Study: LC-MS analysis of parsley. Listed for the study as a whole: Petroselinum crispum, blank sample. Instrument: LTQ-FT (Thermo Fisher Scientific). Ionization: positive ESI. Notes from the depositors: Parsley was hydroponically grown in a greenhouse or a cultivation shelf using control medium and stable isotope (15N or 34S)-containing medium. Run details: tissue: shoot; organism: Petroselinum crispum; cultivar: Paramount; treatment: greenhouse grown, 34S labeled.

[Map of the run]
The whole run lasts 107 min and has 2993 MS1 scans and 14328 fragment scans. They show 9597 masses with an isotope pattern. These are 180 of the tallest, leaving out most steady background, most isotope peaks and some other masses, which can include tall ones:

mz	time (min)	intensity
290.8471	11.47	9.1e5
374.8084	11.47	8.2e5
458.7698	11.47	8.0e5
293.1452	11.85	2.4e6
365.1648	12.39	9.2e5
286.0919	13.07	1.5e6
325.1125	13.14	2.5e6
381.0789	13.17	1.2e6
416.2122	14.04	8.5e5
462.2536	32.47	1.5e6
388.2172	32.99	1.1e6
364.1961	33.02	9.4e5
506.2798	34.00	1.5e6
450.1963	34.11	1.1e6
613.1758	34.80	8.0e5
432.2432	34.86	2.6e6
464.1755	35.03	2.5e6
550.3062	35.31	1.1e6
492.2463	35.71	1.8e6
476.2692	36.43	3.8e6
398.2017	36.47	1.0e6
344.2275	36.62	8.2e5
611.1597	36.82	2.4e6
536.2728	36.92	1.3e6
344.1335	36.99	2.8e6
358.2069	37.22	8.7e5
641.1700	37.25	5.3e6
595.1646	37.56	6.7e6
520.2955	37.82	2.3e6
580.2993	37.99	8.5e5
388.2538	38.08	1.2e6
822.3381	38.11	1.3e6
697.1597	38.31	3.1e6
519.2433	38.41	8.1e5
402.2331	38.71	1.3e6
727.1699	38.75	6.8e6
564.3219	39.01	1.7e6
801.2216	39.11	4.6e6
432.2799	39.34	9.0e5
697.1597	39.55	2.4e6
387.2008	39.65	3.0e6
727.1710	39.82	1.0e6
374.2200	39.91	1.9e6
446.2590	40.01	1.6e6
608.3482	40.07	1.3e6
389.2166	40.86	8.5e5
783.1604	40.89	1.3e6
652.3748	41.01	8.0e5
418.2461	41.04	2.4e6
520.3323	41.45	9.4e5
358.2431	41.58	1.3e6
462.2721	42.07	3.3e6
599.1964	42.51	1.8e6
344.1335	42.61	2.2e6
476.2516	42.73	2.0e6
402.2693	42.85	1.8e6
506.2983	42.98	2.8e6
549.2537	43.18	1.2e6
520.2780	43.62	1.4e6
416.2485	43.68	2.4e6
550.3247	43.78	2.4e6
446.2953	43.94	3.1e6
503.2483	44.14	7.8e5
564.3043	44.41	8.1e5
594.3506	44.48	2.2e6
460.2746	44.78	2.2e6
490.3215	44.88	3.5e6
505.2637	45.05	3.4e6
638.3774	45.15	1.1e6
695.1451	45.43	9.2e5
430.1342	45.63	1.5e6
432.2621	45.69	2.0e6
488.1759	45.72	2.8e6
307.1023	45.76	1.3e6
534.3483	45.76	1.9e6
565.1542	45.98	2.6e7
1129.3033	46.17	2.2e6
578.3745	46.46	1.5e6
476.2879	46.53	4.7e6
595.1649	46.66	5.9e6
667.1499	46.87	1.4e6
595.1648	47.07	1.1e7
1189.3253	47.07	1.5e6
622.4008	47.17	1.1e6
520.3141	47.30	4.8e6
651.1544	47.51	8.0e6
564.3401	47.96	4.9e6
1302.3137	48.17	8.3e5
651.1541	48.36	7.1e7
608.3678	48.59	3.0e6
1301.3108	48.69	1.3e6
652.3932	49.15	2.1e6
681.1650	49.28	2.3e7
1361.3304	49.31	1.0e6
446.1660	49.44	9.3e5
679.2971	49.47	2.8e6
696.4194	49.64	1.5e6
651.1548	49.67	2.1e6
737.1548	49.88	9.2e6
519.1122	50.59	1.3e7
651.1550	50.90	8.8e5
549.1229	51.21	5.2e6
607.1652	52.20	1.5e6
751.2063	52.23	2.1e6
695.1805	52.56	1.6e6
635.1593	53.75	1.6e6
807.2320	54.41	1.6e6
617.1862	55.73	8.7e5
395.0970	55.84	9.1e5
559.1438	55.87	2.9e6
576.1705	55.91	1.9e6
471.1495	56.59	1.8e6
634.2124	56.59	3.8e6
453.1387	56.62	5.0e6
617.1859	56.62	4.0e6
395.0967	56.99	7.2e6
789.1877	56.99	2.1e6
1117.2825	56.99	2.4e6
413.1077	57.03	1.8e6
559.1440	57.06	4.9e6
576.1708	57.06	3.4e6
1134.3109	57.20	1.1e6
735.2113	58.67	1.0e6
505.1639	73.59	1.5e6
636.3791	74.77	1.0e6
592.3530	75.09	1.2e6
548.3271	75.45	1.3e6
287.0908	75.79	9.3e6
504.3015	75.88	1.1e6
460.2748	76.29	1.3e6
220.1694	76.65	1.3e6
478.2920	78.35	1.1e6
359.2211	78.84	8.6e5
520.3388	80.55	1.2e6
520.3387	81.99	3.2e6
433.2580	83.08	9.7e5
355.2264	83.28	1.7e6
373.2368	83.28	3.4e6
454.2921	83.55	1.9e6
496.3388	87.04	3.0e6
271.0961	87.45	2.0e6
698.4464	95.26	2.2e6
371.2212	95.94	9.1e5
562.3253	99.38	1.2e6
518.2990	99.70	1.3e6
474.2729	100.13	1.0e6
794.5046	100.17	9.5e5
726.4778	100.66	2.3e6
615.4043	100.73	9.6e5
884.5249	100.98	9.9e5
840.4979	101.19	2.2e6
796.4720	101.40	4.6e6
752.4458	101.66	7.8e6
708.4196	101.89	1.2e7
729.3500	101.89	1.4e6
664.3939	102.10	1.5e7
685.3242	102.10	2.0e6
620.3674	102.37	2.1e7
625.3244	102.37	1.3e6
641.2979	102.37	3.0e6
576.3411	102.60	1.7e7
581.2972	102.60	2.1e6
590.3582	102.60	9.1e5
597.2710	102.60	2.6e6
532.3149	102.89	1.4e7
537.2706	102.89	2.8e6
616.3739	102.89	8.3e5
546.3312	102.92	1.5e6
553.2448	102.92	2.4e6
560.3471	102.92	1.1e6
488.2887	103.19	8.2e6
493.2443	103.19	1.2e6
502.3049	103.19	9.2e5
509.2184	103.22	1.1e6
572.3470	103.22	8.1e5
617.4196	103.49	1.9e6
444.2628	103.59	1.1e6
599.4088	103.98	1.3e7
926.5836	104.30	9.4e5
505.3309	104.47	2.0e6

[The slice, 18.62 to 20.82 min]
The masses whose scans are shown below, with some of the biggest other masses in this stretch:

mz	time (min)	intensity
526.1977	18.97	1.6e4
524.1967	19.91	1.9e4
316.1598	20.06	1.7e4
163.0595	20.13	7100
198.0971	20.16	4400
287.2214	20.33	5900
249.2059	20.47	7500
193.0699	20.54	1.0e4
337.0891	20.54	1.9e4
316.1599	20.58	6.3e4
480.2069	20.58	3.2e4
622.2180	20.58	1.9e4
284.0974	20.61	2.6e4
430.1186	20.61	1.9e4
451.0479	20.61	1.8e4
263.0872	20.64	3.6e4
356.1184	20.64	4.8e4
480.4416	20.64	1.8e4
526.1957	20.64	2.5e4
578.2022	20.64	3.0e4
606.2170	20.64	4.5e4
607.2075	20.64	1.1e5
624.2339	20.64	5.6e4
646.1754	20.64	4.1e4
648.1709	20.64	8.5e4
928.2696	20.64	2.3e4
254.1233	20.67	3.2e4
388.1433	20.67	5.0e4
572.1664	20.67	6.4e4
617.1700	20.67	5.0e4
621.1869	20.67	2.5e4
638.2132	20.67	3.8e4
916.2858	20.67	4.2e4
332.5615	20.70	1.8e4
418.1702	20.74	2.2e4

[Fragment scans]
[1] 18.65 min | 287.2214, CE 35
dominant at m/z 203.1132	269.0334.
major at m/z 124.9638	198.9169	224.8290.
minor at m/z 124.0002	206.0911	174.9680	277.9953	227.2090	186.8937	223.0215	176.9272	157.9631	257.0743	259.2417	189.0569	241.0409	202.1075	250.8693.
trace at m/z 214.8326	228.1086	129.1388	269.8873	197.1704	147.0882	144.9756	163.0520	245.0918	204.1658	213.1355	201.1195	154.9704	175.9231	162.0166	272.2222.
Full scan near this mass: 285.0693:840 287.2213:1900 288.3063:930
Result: Tentative composition C16H31O4+. Some main peaks are unassigned, so the spectrum may be mixed.

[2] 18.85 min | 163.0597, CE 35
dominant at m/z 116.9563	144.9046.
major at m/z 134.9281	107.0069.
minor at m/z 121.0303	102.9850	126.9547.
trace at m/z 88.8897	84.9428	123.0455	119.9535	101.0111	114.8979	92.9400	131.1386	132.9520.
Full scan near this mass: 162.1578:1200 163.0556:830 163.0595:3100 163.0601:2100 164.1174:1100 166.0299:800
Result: Tentative composition C6H11O5+. A better scan would help confirm this. Some main peaks are unassigned, so the spectrum may be mixed.

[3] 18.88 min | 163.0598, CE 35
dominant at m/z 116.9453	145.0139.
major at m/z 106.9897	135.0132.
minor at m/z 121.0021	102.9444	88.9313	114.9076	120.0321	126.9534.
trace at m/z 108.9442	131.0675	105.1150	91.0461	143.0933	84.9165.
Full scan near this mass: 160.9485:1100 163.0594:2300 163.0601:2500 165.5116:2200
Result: Tentative composition C6H11O5+. A better scan would help confirm this. Some main peaks are unassigned, so the spectrum may be mixed.

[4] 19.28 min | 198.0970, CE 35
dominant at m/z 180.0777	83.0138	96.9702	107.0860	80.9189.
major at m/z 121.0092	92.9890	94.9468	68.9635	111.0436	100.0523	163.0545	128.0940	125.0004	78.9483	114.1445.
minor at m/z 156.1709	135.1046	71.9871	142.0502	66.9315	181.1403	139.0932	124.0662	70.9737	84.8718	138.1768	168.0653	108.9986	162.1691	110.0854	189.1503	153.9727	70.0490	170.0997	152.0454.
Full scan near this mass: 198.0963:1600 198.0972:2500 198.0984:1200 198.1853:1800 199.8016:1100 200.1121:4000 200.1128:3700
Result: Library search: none. No formula scored well. The spectrum may be mixed.

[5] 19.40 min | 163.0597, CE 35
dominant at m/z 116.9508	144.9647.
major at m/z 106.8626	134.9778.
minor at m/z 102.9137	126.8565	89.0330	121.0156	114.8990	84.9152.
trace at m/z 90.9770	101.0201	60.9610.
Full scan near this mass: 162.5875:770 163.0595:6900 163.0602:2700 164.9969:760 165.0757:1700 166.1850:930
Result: Tentative composition C6H11O5+. A better scan would help confirm this. Some main peaks are unassigned, so the spectrum may be mixed.

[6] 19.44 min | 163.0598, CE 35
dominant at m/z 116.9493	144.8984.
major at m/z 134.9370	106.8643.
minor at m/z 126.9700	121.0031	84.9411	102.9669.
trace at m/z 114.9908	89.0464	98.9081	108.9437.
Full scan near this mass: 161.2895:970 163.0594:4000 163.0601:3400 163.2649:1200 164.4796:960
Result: Tentative composition C6H11O5+. A better scan would help confirm this. Some main peaks are unassigned, so the spectrum may be mixed. The spectrum may be mixed.

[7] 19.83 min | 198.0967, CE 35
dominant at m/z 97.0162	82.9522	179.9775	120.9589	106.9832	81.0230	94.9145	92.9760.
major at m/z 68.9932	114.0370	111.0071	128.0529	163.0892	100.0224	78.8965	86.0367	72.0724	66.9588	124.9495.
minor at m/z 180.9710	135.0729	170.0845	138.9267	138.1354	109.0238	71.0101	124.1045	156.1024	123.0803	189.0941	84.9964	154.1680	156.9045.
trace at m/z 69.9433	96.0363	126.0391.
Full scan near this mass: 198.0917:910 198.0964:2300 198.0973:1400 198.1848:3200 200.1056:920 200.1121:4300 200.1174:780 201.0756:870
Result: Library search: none. No formula scored well. The spectrum may be mixed.

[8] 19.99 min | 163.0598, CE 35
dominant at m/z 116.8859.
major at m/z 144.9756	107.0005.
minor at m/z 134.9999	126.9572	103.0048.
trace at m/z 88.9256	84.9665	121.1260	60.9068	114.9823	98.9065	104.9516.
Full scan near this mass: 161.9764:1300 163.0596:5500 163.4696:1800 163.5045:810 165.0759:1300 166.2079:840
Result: Tentative composition C6H11O5+. May be an in-source fragment. Some main peaks are unassigned, so the spectrum may be mixed.

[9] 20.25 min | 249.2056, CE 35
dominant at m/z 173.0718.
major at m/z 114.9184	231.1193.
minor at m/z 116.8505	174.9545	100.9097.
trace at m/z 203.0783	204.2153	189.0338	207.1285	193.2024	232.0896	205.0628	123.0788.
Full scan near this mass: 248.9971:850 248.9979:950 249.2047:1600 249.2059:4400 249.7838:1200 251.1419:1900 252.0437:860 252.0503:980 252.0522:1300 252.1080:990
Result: Ion formula C13H29O4+; adduct and structure open. A better scan would help confirm this. Some main peaks are unassigned, so the spectrum may be mixed. The spectrum may be mixed.

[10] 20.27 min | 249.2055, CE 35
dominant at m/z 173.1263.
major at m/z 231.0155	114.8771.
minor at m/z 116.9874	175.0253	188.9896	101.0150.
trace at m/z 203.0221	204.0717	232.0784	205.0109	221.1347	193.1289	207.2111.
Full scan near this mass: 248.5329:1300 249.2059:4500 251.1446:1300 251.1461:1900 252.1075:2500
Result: Ion formula C13H29O4+; adduct and structure open. A better scan would help confirm this. Some main peaks are unassigned, so the spectrum may be mixed.

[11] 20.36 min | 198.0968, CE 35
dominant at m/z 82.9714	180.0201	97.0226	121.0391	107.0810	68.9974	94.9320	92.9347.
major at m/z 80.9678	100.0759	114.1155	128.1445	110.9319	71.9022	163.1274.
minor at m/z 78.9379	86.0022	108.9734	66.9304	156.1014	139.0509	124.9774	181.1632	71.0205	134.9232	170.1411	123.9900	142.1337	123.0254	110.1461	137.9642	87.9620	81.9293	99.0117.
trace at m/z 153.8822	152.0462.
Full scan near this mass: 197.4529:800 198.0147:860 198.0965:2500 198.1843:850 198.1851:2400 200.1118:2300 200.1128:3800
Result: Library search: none. No formula scored well. The spectrum may be mixed.

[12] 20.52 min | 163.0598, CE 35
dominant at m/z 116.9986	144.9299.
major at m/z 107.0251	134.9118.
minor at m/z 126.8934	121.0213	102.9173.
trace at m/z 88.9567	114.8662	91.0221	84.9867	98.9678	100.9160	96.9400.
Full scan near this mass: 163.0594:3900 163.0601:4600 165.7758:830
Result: Tentative composition C6H11O5+. This ion alone may not settle the call. Some main peaks are unassigned, so the spectrum may be mixed.

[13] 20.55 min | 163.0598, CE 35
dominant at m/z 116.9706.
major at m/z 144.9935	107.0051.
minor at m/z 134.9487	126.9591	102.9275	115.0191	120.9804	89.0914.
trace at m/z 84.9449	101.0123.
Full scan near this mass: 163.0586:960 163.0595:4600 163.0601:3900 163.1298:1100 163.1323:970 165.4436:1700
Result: Tentative composition C6H11O5+. This ion alone may not settle the call. Some main peaks are unassigned, so the spectrum may be mixed. The spectrum may be mixed.

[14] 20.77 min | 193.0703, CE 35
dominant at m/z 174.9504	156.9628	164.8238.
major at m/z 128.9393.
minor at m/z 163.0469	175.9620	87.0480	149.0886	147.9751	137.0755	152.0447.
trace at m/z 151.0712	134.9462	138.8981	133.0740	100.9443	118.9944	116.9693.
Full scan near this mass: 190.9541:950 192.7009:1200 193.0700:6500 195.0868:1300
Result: Tentative composition C7H13O6+. A better scan would help confirm this. Some main peaks are unassigned, so the spectrum may be mixed.

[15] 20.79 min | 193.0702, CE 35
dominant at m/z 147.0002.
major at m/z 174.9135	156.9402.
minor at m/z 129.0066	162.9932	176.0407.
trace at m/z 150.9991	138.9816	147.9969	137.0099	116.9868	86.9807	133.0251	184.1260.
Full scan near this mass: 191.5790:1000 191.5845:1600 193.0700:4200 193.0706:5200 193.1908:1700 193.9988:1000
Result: Tentative composition C7H13O6+. A better scan would help confirm this. Some main peaks are unassigned, so the spectrum may be mixed. The spectrum may be mixed.

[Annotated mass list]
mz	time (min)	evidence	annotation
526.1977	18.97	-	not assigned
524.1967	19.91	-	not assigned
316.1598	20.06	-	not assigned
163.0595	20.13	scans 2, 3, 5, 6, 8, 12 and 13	tentatively C6H11O5+ (the spectrum may be mixed)
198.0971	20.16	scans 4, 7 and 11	not assigned
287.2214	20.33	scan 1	tentatively C16H31O4+ (the spectrum may be mixed)
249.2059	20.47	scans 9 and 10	probably C13H29O4+ (the spectrum may be mixed)
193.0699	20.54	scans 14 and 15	tentatively C7H13O6+ (the spectrum may be mixed)
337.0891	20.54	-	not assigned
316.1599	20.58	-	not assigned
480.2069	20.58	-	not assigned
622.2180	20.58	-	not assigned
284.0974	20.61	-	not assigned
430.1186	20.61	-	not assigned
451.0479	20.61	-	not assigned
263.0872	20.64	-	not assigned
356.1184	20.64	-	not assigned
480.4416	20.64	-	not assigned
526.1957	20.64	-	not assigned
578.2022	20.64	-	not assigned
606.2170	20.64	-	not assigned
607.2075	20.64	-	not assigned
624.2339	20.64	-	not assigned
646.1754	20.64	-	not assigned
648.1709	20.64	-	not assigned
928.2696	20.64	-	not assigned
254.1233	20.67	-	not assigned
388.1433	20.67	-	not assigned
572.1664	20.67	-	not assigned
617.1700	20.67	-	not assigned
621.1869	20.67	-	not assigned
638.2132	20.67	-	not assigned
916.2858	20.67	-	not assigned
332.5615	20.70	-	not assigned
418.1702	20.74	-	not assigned